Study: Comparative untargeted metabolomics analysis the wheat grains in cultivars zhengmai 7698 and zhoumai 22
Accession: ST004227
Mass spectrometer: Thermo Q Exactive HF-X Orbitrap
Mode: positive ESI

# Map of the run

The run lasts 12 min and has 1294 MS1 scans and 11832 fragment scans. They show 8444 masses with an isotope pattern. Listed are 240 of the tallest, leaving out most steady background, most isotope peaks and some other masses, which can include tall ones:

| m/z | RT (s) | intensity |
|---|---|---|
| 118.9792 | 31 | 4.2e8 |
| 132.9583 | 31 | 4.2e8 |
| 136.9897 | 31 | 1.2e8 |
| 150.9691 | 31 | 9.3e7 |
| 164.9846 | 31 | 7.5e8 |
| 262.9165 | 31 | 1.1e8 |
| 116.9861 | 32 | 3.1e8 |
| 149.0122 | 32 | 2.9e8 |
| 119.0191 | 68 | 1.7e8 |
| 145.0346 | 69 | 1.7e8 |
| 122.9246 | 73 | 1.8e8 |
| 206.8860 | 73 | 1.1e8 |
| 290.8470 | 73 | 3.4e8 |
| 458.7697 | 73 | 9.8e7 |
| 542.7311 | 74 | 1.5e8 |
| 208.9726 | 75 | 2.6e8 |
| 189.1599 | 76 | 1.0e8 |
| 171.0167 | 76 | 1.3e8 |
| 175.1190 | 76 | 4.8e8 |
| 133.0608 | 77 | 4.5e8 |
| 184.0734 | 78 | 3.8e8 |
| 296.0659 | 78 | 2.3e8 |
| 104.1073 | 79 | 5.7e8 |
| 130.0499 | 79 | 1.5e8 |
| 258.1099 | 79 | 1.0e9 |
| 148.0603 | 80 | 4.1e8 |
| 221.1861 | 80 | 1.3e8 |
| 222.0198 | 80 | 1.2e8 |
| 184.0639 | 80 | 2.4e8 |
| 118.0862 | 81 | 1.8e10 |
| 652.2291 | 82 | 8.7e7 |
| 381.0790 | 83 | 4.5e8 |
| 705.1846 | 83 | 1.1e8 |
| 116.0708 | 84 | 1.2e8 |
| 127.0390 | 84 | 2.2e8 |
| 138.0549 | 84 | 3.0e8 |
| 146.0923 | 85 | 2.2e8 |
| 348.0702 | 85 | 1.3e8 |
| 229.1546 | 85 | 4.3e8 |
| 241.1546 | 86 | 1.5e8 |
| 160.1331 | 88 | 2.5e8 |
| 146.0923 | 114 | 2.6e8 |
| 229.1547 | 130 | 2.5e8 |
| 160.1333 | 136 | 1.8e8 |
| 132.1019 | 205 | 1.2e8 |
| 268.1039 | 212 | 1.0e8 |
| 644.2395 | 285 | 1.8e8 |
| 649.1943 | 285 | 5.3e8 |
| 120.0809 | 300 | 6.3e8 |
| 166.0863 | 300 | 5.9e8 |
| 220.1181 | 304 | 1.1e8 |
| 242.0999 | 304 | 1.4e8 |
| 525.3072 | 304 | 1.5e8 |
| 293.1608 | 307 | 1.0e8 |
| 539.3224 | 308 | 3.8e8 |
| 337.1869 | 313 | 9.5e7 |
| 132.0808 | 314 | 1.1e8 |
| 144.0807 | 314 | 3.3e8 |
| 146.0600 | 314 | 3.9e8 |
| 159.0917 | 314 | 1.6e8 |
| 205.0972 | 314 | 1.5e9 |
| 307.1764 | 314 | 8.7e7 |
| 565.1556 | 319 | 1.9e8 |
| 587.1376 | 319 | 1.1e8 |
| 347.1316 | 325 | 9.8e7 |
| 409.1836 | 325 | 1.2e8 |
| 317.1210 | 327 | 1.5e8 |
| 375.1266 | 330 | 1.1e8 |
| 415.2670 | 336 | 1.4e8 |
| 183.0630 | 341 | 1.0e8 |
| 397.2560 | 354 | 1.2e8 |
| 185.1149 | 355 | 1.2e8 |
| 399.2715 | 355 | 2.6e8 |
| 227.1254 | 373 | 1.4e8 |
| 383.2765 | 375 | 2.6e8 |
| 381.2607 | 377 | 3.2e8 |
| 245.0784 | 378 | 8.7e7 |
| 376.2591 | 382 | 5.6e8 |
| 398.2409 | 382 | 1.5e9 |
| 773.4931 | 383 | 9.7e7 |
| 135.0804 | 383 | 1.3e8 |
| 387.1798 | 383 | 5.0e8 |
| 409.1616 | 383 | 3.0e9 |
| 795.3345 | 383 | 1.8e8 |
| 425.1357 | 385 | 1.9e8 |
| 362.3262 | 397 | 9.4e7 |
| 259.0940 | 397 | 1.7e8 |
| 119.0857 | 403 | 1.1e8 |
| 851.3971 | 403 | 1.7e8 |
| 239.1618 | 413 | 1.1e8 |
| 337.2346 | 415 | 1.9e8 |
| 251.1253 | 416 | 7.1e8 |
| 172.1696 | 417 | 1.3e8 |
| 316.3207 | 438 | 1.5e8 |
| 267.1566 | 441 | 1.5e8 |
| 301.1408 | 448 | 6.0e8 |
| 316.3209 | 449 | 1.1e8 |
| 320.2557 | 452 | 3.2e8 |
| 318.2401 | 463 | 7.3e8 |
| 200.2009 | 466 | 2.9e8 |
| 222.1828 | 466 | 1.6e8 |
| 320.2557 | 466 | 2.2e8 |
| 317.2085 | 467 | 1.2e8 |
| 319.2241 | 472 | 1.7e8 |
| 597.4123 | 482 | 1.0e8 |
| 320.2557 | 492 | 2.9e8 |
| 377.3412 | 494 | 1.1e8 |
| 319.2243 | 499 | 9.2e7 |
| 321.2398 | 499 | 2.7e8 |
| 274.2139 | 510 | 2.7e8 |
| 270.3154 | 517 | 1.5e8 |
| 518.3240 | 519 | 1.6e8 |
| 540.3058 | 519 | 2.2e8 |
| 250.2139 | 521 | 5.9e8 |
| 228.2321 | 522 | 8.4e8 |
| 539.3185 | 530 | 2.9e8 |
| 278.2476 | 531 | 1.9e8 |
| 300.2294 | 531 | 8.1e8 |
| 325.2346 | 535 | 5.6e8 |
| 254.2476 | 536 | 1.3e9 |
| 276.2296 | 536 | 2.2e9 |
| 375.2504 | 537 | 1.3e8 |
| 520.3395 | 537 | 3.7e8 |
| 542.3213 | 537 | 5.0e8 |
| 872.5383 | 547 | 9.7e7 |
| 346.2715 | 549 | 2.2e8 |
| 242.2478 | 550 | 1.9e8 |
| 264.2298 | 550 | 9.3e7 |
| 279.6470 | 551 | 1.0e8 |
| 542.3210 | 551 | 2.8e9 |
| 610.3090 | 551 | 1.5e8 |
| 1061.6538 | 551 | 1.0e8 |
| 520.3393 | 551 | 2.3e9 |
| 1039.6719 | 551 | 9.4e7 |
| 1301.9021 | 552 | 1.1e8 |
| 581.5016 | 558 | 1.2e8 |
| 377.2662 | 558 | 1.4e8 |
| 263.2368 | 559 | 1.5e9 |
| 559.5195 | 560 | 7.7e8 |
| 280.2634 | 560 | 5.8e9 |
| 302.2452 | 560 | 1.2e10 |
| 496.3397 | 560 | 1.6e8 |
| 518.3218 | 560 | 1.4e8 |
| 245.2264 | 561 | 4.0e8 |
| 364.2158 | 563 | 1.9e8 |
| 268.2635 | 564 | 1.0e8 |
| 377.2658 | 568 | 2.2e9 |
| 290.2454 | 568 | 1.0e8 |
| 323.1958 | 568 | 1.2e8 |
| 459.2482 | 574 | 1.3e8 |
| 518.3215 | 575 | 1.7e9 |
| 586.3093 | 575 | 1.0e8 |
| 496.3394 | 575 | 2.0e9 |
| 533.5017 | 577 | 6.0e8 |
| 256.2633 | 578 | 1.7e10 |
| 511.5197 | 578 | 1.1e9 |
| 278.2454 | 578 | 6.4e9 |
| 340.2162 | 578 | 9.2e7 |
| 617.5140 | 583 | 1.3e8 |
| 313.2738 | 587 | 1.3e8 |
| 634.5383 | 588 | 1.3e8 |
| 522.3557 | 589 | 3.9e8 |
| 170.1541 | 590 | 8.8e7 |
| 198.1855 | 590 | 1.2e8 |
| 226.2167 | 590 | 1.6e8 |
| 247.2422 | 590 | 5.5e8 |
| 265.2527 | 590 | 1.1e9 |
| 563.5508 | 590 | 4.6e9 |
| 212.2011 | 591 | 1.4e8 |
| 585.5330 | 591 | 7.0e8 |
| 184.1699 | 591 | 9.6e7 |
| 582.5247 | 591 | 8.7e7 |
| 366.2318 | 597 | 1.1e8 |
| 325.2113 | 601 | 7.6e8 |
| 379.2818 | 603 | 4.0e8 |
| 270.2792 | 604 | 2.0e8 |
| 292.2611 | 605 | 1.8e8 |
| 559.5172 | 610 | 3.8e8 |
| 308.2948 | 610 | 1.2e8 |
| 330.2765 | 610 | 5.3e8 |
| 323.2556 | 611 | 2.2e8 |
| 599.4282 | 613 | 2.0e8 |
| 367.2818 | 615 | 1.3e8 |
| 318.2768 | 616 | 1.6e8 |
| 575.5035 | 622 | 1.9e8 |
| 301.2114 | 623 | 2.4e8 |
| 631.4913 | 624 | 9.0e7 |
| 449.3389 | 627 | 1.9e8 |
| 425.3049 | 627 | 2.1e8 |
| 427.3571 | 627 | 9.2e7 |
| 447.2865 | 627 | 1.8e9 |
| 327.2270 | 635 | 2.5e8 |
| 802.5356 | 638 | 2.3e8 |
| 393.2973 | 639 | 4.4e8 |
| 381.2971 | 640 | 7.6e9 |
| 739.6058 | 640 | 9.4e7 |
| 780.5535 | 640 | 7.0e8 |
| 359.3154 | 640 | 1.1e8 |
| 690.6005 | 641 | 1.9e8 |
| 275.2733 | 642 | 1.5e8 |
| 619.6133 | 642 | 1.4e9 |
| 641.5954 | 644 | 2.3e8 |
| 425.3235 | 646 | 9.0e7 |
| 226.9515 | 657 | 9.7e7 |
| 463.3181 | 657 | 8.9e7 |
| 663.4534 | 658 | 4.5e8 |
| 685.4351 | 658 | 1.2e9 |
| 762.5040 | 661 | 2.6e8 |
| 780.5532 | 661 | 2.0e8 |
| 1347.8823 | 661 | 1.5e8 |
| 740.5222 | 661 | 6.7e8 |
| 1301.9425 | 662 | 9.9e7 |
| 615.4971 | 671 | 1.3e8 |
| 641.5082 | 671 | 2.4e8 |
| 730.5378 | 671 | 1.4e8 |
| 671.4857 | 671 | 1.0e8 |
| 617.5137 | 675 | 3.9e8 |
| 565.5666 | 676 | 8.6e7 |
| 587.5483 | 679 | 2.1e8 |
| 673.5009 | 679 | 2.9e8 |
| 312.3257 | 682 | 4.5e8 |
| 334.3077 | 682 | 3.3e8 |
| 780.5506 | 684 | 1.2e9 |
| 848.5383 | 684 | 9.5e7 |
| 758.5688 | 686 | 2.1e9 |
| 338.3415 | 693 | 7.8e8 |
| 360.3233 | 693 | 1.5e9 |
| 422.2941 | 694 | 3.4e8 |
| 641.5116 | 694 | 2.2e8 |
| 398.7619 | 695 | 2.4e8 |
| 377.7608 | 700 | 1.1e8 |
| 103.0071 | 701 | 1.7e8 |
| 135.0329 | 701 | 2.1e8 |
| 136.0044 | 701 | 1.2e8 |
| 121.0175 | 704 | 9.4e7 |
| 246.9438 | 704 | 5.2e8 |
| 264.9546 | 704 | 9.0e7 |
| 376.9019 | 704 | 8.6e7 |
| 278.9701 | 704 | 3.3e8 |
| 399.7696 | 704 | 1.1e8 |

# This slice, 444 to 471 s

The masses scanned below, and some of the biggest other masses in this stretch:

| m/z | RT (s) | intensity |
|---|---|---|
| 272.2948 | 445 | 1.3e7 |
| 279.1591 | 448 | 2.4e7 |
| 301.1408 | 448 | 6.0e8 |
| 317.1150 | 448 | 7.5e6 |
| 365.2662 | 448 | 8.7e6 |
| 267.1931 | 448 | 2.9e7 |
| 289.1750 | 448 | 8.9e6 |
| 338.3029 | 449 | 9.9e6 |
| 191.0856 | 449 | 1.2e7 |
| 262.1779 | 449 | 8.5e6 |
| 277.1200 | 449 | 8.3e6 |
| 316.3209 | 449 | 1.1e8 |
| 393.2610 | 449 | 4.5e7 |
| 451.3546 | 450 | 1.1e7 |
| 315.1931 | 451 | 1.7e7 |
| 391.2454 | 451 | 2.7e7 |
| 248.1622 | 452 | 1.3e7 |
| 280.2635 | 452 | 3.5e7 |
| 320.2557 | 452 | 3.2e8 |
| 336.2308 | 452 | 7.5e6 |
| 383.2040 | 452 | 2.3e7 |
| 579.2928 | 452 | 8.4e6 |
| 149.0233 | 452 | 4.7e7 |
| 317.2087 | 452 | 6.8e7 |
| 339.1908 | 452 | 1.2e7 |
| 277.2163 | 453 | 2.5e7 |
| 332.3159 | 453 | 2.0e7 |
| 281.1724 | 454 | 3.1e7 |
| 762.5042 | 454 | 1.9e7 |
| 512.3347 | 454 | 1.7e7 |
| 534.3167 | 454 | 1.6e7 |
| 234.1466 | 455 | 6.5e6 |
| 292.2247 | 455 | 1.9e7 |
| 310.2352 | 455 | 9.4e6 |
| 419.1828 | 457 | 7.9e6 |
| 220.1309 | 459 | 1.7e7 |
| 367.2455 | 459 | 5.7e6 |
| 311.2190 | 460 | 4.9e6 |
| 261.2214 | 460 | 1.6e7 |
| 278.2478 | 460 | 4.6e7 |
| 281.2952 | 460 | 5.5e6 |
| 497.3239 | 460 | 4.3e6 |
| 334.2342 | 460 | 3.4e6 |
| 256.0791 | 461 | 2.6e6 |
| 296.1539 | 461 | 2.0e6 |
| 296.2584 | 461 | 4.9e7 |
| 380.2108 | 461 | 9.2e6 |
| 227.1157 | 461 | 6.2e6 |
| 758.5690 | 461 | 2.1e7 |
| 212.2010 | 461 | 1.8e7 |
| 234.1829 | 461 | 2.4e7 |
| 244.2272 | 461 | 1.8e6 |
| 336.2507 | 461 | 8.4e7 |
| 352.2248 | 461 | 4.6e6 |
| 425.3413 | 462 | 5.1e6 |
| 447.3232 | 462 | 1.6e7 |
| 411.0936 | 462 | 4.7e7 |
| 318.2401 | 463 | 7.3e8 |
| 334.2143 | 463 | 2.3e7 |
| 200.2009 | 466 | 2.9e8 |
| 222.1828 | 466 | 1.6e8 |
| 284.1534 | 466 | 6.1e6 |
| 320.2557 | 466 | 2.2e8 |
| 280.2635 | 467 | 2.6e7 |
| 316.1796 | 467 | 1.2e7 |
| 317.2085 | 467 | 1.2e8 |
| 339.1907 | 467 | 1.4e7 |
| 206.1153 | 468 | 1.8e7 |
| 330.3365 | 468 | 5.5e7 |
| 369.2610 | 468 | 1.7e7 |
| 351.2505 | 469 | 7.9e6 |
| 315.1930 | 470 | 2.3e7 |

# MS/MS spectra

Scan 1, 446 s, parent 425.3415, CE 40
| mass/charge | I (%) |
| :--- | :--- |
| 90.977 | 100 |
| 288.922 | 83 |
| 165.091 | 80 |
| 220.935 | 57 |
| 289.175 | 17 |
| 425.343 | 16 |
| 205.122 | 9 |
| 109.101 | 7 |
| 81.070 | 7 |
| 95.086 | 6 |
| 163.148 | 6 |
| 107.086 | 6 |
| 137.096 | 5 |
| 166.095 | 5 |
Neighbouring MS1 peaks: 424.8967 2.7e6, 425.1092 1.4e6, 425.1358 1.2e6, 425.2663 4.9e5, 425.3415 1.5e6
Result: Tentative composition C29H45O2+. Much of the strong signal is not assigned to this ion. The spectrum may be mixed.

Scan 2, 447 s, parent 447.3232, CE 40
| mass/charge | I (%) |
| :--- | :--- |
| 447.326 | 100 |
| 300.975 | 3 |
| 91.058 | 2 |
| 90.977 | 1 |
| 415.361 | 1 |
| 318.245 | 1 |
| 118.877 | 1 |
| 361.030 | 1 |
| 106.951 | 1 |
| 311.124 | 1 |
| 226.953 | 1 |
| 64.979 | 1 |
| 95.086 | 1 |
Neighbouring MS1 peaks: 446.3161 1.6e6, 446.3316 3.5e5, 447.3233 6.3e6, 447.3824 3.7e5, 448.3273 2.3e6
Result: Tentative composition C29H44NaO2+. Another ion of the same compound would help confirm this.

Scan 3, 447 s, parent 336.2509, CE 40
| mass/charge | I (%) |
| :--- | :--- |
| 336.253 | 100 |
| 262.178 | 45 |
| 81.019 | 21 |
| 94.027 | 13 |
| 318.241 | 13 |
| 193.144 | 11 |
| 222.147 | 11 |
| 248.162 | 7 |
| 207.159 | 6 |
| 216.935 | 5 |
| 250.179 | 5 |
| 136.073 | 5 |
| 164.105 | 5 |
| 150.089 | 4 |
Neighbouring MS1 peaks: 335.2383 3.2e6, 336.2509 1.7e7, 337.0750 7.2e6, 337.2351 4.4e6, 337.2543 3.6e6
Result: Tentative composition C18H35NNaO3+. Another ion of the same compound would help confirm this.
Peak formulas, by exact mass:
336.253 precursor
318.241 C18H33NNaO2+ (H2O lost)
262.178 C14H25NNaO2+ (C4H10O lost)
250.179 C13H25NNaO2+ (C5H10O lost)
248.162 C13H23NNaO2+ (C5H12O lost)
222.147 C11H21NNaO2+ (C7H14O lost)
164.105 C8H15NNaO+ (C10H20O2 lost)
150.089 C7H13NNaO+ (C11H22O2 lost)
136.073 C6H11NNaO+
94.027 C3H5NNaO+

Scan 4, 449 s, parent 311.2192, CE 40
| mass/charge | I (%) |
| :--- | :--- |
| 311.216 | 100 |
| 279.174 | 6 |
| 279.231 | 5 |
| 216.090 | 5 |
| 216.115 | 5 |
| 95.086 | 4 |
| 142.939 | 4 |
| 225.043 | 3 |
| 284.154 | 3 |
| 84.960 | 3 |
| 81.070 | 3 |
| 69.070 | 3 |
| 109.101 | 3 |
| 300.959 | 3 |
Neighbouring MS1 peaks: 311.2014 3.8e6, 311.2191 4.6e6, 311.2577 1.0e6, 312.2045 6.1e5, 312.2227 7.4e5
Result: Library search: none. No confident formula. Fragments with one fitting formula: 109.101 C8H13+, 95.086 C7H11+, 81.070 C6H9+, 69.070 C5H9+. The spectrum may be mixed.

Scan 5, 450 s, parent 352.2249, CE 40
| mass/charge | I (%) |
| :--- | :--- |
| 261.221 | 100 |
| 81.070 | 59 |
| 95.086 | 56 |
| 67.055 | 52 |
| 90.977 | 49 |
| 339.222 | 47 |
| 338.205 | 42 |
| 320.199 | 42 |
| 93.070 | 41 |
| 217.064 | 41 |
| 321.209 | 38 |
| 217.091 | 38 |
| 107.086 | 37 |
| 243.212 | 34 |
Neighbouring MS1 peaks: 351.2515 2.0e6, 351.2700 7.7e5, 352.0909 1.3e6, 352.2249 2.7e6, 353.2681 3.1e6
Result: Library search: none. No confident formula. Losses from the precursor: CH4O to 320.199. Fragments with one fitting formula: 107.086 C8H11+, 95.086 C7H11+, 93.070 C7H9+, 81.070 C6H9+, 67.055 C5H7+.

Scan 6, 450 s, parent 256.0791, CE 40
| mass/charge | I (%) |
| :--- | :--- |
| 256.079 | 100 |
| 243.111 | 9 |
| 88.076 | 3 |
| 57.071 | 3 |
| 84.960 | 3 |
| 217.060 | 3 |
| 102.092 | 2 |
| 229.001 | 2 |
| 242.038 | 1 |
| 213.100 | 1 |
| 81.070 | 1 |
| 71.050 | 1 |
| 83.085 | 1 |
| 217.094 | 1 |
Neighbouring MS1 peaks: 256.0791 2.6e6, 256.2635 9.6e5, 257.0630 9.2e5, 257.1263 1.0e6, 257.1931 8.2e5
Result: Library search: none. No confident formula. Fragments with one fitting formula: 102.092 C5H12NO+, 88.076 C4H10NO+, 71.050 C4H7O+, 57.071 C4H9+.

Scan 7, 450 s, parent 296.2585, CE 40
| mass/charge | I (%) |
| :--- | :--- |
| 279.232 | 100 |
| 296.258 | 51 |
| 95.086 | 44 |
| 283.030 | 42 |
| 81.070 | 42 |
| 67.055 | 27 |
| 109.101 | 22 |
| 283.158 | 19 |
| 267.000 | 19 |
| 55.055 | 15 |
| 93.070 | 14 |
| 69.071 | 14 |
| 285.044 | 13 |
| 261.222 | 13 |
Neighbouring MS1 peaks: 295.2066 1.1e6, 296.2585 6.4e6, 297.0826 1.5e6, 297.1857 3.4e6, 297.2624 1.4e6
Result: Ion formula C18H34NO2+; adduct and structure open.
Peak formulas, by exact mass:
296.258 precursor
279.232 C18H31O2+ (NH3 lost)
261.222 C18H29O+ (H2O + NH3 lost)
109.101 C8H13+ (C10H21NO2 lost)
95.086 C7H11+
93.070 C7H9+
81.070 C6H9+
69.071 C5H9+
67.055 C5H7+
55.055 C4H7+

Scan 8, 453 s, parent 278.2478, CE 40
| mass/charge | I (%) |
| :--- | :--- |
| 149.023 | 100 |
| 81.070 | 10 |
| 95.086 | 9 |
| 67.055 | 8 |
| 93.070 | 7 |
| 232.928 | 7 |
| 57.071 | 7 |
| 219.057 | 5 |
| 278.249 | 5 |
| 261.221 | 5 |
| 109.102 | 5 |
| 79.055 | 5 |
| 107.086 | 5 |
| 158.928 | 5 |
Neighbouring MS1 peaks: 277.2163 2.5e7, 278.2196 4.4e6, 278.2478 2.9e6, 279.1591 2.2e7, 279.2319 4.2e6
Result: Elutes with scan 7, and the two masses fit one molecule, C18H33NO2, as [M+H]+ there and [M+H-H2O]+ here. So this ion is probably C18H32NO+.

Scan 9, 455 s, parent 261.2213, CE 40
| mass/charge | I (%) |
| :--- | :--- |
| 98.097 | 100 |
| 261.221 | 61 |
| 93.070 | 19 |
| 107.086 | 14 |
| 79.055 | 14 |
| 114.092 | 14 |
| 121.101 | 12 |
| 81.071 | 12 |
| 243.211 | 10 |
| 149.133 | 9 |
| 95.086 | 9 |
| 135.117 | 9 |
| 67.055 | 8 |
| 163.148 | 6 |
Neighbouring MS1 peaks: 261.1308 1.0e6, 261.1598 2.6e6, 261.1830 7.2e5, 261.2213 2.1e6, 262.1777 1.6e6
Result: Comes out with scan 7, which has this ion among its fragments, so it may be a piece formed before the scan. Going by this scan only: Ion formula C18H29O+; adduct and structure open. The spectrum may be mixed.

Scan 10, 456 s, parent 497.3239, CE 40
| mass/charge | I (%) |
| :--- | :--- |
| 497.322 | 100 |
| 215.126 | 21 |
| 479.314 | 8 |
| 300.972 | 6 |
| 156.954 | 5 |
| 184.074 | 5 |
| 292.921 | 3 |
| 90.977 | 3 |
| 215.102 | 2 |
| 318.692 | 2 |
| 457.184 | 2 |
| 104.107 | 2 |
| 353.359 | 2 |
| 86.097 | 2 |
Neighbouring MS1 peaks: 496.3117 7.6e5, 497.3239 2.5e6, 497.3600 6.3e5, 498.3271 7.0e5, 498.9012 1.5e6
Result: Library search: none. No confident formula. Losses from the precursor: H2O to 479.314. Fragments with one fitting formula: 104.107 C5H14NO+, 86.097 C5H12N+.

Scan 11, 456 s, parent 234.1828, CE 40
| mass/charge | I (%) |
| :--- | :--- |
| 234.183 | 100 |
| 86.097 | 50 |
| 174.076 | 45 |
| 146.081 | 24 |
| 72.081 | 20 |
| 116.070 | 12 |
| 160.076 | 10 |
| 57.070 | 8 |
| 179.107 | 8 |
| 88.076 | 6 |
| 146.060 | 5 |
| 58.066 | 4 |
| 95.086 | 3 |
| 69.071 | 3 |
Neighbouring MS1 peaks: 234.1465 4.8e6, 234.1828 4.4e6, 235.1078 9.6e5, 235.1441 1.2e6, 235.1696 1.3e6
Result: Ion formula C13H25NNaO+; adduct and structure open. Another ion of the same compound would help confirm this. The spectrum may be mixed.

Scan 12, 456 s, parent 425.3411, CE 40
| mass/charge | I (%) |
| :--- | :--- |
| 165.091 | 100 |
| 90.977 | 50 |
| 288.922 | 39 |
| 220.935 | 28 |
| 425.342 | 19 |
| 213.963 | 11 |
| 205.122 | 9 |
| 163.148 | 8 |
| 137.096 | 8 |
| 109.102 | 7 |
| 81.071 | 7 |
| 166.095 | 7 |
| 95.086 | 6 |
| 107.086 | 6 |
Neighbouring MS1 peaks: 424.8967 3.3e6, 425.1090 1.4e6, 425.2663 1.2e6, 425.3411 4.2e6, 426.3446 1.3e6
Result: Ion C29H45O2+, likely [M+H]+ of C29H44O2; structure open. The spectrum may be mixed.

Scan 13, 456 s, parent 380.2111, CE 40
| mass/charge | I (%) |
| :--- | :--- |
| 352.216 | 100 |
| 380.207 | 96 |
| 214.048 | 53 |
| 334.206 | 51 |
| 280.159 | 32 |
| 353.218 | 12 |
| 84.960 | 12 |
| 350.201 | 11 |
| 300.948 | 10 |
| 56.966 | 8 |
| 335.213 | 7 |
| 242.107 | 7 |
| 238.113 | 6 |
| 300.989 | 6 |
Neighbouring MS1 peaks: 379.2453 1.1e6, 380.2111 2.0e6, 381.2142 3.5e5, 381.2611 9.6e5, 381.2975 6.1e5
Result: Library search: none. No confident formula. Losses from the precursor: CO to 352.216, CH2O to 350.201, CH2O2 to 334.206.

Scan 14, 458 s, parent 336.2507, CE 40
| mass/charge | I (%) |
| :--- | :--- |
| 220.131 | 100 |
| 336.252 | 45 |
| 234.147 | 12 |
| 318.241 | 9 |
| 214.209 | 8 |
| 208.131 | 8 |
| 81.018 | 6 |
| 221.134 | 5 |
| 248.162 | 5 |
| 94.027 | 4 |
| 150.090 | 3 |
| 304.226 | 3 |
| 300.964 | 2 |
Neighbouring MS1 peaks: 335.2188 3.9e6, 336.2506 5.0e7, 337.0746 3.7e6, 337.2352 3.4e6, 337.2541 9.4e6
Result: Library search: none. Formula candidates: C15H34N3O5+, score 0.29; C18H35NNaO3+, score 0.08.

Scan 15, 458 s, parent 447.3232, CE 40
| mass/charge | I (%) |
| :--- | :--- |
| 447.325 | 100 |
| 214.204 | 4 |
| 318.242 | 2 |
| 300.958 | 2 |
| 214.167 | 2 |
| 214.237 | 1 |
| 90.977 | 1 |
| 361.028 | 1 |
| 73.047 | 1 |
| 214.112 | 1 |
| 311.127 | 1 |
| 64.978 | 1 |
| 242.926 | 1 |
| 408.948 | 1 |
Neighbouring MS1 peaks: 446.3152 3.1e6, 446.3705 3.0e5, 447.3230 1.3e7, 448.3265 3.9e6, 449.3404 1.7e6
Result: Ion formula C29H44NaO2+; adduct and structure open. Another ion of the same compound would help confirm this.

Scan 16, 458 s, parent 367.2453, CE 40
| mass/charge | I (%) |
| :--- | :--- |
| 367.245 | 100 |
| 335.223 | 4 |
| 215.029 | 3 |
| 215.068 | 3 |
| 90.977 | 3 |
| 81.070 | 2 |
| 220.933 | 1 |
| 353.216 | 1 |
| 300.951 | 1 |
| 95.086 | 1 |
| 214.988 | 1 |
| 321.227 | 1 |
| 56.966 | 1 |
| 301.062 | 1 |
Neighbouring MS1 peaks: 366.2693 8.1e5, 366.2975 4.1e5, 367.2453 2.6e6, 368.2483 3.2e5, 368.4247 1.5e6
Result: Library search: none. No confident formula. Fragments with one fitting formula: 95.086 C7H11+, 81.070 C6H9+.

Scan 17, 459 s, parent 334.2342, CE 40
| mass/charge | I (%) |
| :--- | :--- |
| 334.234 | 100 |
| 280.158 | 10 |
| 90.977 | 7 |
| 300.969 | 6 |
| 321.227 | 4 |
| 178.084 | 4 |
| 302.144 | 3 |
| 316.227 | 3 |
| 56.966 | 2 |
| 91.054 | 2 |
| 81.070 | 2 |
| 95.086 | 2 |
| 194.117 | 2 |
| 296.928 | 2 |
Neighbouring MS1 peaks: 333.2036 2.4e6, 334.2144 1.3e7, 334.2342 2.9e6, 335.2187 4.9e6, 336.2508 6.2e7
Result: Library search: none. No confident formula. Fragments with one fitting formula: 95.086 C7H11+, 91.054 C7H7+, 81.070 C6H9+. Possible markers: 91.054 (benzyl or tropylium). The spectrum may be mixed.

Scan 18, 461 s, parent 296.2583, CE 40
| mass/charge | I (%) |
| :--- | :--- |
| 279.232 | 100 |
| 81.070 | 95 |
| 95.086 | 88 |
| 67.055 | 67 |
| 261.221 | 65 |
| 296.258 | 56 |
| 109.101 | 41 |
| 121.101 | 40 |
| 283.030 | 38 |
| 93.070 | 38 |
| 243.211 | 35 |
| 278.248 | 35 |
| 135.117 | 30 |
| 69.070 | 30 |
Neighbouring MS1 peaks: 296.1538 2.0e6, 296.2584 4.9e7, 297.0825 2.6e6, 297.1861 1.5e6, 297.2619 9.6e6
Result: Ion formula C18H34NO2+; adduct and structure open.
Peak formulas, by exact mass:
296.258 precursor
279.232 C18H31O2+ (NH3 lost)
278.248 C18H32NO+ (H2O lost)
261.221 C18H29O+ (H2O + NH3 lost)
243.211 C18H27+ (2 H2O + NH3 lost)
135.117 C10H15+ (C8H19NO2 lost)
121.101 C9H13+ (C9H21NO2 lost)
109.101 C8H13+ (C10H21NO2 lost)
95.086 C7H11+
93.070 C7H9+
81.070 C6H9+
69.070 C5H9+
67.055 C5H7+

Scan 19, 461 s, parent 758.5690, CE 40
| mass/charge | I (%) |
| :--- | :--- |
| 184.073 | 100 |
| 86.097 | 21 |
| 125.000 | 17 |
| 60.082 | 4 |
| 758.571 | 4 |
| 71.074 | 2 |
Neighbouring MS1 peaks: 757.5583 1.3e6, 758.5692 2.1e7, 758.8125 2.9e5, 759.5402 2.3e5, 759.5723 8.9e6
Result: phosphatidylcholine; PC 34:2; C42H80NO8P; [M+H]+.
Peak formulas, by exact mass:
758.571 precursor
184.073 C5H15NO4P+
125.000 C2H6O4P+
86.097 C5H12N+

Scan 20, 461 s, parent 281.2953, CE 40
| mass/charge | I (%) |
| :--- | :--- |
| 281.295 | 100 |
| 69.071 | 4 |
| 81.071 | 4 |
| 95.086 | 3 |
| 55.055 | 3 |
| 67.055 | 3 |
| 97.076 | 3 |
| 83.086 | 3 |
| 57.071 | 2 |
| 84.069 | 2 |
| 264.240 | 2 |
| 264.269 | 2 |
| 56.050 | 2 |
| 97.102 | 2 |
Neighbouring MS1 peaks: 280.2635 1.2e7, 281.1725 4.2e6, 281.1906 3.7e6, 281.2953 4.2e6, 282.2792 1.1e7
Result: Ion formula C18H37N2+; adduct and structure open. Another ion of the same compound would help confirm this.
Peak formulas, by exact mass:
281.295 precursor
264.269 C18H34N+ (NH3 lost)
97.102 C7H13+ (C11H24N2 lost)
97.076 C5H9N2+ (C13H28 lost)
95.086 C7H11+ (C11H26N2 lost)
83.086 C6H11+ (C12H26N2 lost)
81.071 C6H9+
69.071 C5H9+
67.055 C5H7+
57.071 C4H9+
56.050 C3H6N+
55.055 C4H7+

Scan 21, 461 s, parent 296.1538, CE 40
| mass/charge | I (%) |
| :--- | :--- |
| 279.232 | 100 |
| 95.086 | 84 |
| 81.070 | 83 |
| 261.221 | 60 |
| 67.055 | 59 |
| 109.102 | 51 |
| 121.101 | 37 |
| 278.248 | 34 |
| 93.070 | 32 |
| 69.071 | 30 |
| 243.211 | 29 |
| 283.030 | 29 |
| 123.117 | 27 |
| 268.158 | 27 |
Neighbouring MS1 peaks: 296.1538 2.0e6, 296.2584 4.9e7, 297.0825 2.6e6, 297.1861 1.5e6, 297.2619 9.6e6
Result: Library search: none. No confident formula. Fragments with one fitting formula: 123.117 C9H15+, 121.101 C9H13+, 109.102 C8H13+, 95.086 C7H11+, 93.070 C7H9+, 81.070 C6H9+, 69.071 C5H9+, 67.055 C5H7+. The spectrum may be mixed.

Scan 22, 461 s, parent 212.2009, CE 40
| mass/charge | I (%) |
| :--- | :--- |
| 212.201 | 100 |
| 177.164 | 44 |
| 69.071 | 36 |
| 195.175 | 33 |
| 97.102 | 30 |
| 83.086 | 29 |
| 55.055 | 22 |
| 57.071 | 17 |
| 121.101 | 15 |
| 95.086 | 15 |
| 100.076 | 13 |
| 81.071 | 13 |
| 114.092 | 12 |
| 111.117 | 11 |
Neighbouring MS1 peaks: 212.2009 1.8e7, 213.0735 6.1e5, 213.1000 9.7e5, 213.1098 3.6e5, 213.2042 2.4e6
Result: Ion formula C13H26NO+; adduct and structure open.
Peak formulas, by exact mass:
212.201 precursor
195.175 C13H23O+ (NH3 lost)
177.164 C13H21+ (H2O + NH3 lost)
114.092 C6H12NO+ (C7H14 lost)
111.117 C8H15+ (C5H11NO lost)
100.076 C5H10NO+ (C8H16 lost)
97.102 C7H13+ (C6H13NO lost)
95.086 C7H11+ (C6H15NO lost)
83.086 C6H11+ (C7H15NO lost)
81.071 C6H9+ (C7H17NO lost)
69.071 C5H9+ (C8H17NO lost)
57.071 C4H9+ (C9H17NO lost)
55.055 C4H7+ (C9H19NO lost)

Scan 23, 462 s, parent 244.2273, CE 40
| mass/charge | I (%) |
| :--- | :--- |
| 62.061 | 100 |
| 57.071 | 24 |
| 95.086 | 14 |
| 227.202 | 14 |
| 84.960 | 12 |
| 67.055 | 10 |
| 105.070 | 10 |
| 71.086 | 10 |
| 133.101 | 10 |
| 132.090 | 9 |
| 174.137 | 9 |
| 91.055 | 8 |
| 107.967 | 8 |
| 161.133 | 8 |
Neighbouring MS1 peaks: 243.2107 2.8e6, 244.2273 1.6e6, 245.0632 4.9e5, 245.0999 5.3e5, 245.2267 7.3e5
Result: [M+H]+ of NAE 12:0, C14H29NO2 (rule-based lipid annotation).
Peak formulas, by exact mass:
227.202 C14H27O2+ (NH3 lost)
133.101 C10H13+
105.070 C8H9+
95.086 C7H11+
91.055 C7H7+
71.086 C5H11+ (C9H19NO2 lost)
67.055 C5H7+
62.061 C2H8NO+ (C12H22O lost)
57.071 C4H9+ (C10H21NO2 lost)

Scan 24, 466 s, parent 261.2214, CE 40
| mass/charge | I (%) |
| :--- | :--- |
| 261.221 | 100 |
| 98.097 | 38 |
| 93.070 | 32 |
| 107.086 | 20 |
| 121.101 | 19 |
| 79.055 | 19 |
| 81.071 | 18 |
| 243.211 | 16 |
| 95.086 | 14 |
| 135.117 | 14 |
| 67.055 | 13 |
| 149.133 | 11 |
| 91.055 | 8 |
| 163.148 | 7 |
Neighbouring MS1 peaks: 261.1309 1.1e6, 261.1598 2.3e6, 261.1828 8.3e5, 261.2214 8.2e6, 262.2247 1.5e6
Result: This mass peaks at the same time as that of scan 7, whose fragments include this mass, so it may be a piece formed before the scan. Going by this scan only: Ion formula C18H29O+; adduct and structure open.
Peak formulas, by exact mass:
261.221 precursor
243.211 C18H27+ (H2O lost)
163.148 C12H19+ (C6H10O lost)
149.133 C11H17+ (C7H12O lost)
135.117 C10H15+ (C8H14O lost)
121.101 C9H13+ (C9H16O lost)
107.086 C8H11+ (C10H18O lost)
95.086 C7H11+ (C11H18O lost)
93.070 C7H9+ (C11H20O lost)
91.055 C7H7+ (C11H22O lost)
81.071 C6H9+ (C12H20O lost)
79.055 C6H7+ (C12H22O lost)
67.055 C5H7+ (C13H22O lost)

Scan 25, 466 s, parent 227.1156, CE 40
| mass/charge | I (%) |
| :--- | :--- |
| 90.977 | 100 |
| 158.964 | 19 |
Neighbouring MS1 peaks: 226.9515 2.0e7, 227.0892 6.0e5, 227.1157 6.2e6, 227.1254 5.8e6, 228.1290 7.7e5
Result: Ion formula C12H16N2NaO+; adduct and structure open. Another ion of the same compound would help confirm this. Much of the strong signal is not assigned to this ion. The spectrum may be mixed.

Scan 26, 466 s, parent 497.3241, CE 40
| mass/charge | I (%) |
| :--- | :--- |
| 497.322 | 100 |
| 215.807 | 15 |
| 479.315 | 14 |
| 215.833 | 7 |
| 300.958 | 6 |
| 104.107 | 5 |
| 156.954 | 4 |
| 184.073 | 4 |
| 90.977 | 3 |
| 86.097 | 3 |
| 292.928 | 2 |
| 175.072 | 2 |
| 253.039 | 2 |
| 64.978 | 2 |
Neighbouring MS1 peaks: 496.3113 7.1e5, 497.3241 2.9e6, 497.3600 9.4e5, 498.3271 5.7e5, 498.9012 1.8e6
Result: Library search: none. No confident formula. Losses from the precursor: H2O to 479.315. Fragments with one fitting formula: 104.107 C5H14NO+, 86.097 C5H12N+. Possible markers: 104.107 (choline).

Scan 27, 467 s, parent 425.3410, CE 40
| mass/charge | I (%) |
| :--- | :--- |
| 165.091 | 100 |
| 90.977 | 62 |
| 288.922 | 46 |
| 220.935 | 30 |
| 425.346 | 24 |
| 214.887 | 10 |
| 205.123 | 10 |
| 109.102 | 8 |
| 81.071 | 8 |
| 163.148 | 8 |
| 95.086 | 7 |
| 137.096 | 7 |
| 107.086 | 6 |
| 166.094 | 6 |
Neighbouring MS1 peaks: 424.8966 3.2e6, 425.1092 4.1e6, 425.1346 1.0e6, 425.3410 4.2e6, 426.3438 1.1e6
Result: Ion C29H45O2+, likely [M+H]+ of C29H44O2; structure open. The spectrum may be mixed.

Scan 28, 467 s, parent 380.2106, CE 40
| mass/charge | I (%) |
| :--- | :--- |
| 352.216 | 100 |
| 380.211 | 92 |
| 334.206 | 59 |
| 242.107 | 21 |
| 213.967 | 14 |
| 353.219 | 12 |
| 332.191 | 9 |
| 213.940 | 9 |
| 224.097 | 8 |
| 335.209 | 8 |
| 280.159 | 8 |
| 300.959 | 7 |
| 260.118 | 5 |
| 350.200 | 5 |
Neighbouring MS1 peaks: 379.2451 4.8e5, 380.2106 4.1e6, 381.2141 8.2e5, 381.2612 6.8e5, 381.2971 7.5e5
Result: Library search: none. Formula candidates: C17H34NO6S+, score 0.47. Losses from the precursor: CO to 352.216, CH2O2 to 334.206.

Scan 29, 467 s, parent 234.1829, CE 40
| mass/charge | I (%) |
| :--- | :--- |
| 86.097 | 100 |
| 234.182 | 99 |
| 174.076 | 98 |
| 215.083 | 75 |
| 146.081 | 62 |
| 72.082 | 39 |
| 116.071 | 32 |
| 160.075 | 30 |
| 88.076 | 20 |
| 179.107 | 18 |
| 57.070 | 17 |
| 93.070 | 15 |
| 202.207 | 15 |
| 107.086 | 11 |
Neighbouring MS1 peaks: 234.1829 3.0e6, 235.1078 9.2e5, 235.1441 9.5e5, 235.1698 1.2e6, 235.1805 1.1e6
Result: Ion formula C13H25NNaO+; adduct and structure open. Another ion of the same compound would help confirm this.

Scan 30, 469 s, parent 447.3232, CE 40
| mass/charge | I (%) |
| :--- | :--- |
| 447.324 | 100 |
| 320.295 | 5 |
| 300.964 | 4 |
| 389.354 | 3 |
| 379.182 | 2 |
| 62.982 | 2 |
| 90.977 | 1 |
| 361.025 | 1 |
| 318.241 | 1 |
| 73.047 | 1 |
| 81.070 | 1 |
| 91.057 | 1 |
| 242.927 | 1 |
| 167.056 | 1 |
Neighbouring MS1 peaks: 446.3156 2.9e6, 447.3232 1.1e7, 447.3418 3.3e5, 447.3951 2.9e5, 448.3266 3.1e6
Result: Ion formula C29H44NaO2+; adduct and structure open. Another ion of the same compound would help confirm this.

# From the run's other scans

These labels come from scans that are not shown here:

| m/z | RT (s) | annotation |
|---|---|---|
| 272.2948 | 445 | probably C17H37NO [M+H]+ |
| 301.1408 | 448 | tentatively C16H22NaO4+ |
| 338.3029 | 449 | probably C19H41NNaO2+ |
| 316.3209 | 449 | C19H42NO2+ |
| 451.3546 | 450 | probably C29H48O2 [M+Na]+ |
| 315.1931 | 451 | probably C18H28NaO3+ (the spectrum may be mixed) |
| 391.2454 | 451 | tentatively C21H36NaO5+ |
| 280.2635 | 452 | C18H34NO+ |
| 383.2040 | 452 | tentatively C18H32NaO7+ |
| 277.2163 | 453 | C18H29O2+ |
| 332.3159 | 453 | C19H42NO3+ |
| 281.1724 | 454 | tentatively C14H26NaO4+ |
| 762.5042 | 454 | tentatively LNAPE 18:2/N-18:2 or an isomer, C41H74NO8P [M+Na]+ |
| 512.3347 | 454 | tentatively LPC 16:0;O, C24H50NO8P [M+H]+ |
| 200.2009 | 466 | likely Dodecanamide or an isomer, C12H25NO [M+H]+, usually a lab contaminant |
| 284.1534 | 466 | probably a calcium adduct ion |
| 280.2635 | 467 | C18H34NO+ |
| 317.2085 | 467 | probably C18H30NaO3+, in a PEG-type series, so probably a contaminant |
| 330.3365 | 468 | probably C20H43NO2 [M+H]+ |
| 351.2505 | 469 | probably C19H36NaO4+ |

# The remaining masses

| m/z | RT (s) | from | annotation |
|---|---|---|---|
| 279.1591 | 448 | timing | probably [M+H]+ of the molecule that gives 301.1408 (tentatively C16H22O4) |
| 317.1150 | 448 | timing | probably [M+K]+ of the molecule that gives 301.1408 (tentatively C16H22O4) |
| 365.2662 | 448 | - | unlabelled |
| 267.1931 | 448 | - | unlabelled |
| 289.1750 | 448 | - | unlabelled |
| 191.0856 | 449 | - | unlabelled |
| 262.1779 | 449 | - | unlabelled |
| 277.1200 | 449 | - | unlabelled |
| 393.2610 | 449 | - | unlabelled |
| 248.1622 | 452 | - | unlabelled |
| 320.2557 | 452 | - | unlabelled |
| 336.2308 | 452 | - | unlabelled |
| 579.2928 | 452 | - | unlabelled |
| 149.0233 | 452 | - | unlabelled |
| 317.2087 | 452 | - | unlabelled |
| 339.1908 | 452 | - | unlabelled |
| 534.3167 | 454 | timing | probably [M+Na]+ of the molecule that gives 512.3347 (tentatively LPC 16:0;O) |
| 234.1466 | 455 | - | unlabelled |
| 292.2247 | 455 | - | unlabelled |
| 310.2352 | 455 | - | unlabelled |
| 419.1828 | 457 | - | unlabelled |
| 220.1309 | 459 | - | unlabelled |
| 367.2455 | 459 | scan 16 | unlabelled |
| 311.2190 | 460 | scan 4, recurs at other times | unlabelled (perhaps background, or a peak's tail) |
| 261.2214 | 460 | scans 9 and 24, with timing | C18H29O+, probably an in-source fragment of the molecule that gives 296.2584 (C18H33NO2) |
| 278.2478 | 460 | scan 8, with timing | probably [M+H-H2O]+ of the molecule that gives 296.2584 (C18H33NO2) |
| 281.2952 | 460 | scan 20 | probably C18H37N2+ |
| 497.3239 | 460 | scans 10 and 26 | unlabelled |
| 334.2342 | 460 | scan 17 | unlabelled |
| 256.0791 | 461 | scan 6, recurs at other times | unlabelled (perhaps background, or a peak's tail) |
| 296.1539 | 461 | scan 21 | unlabelled |
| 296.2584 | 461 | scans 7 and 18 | C18H34NO2+, which with 318.2401, 334.2143, 278.2478 and 261.2214 fits [M+H]+ of C18H33NO2 |
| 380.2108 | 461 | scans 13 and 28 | unlabelled |
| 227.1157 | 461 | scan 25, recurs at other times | probably C12H16N2NaO+ (the spectrum may be mixed) (perhaps background, or a peak's tail) |
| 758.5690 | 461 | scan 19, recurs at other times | PC 34:2, C42H80NO8P [M+H]+ (perhaps background, or a peak's tail) |
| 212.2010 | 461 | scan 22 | C13H26NO+ |
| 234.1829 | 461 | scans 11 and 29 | probably C13H25NNaO+ (the spectrum may be mixed) |
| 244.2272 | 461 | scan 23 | NAE 12:0, C14H29NO2 [M+H]+ |
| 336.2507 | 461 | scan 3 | tentatively C18H35NNaO3+ |
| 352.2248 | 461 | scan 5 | unlabelled |
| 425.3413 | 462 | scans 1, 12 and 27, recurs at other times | probably C29H44O2 [M+H]+ (the spectrum may be mixed) (perhaps background, or a peak's tail) |
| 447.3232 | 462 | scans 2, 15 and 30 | tentatively C29H44NaO2+ |
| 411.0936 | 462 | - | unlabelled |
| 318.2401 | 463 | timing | probably [M+Na]+ of the molecule that gives 296.2584 (C18H33NO2) |
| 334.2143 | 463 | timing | probably [M+K]+ of the molecule that gives 296.2584 (C18H33NO2) |
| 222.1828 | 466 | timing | probably [M+Na]+ of the molecule that gives 200.2009 (likely Dodecanamide or an isomer), usually a lab contaminant |
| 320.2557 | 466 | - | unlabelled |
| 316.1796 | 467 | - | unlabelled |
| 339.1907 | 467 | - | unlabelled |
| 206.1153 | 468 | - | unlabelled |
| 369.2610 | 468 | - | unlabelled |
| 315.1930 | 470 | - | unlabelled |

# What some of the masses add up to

- At 448 s, 3 masses probably come from one molecule, C16H22O4: 301.1408 [M+Na]+, 279.1591 [M+H]+ and 317.1150 [M+K]+.
- At 454 s, 2 masses probably come from one molecule, tentatively LPC 16:0;O (C24H50NO8P): 512.3347 [M+H]+ and 534.3167 [M+Na]+.
- At 461 s, 5 masses probably come from one molecule, C18H33NO2: 296.2584 [M+H]+, 318.2401 [M+Na]+, 334.2143 [M+K]+, 278.2478 [M+H-H2O]+ and 261.2214 fragment.
- At 466 s, 2 masses probably come from one molecule, likely Dodecanamide or an isomer (C12H25NO), usually a lab contaminant: 200.2009 [M+H]+ and 222.1828 [M+Na]+.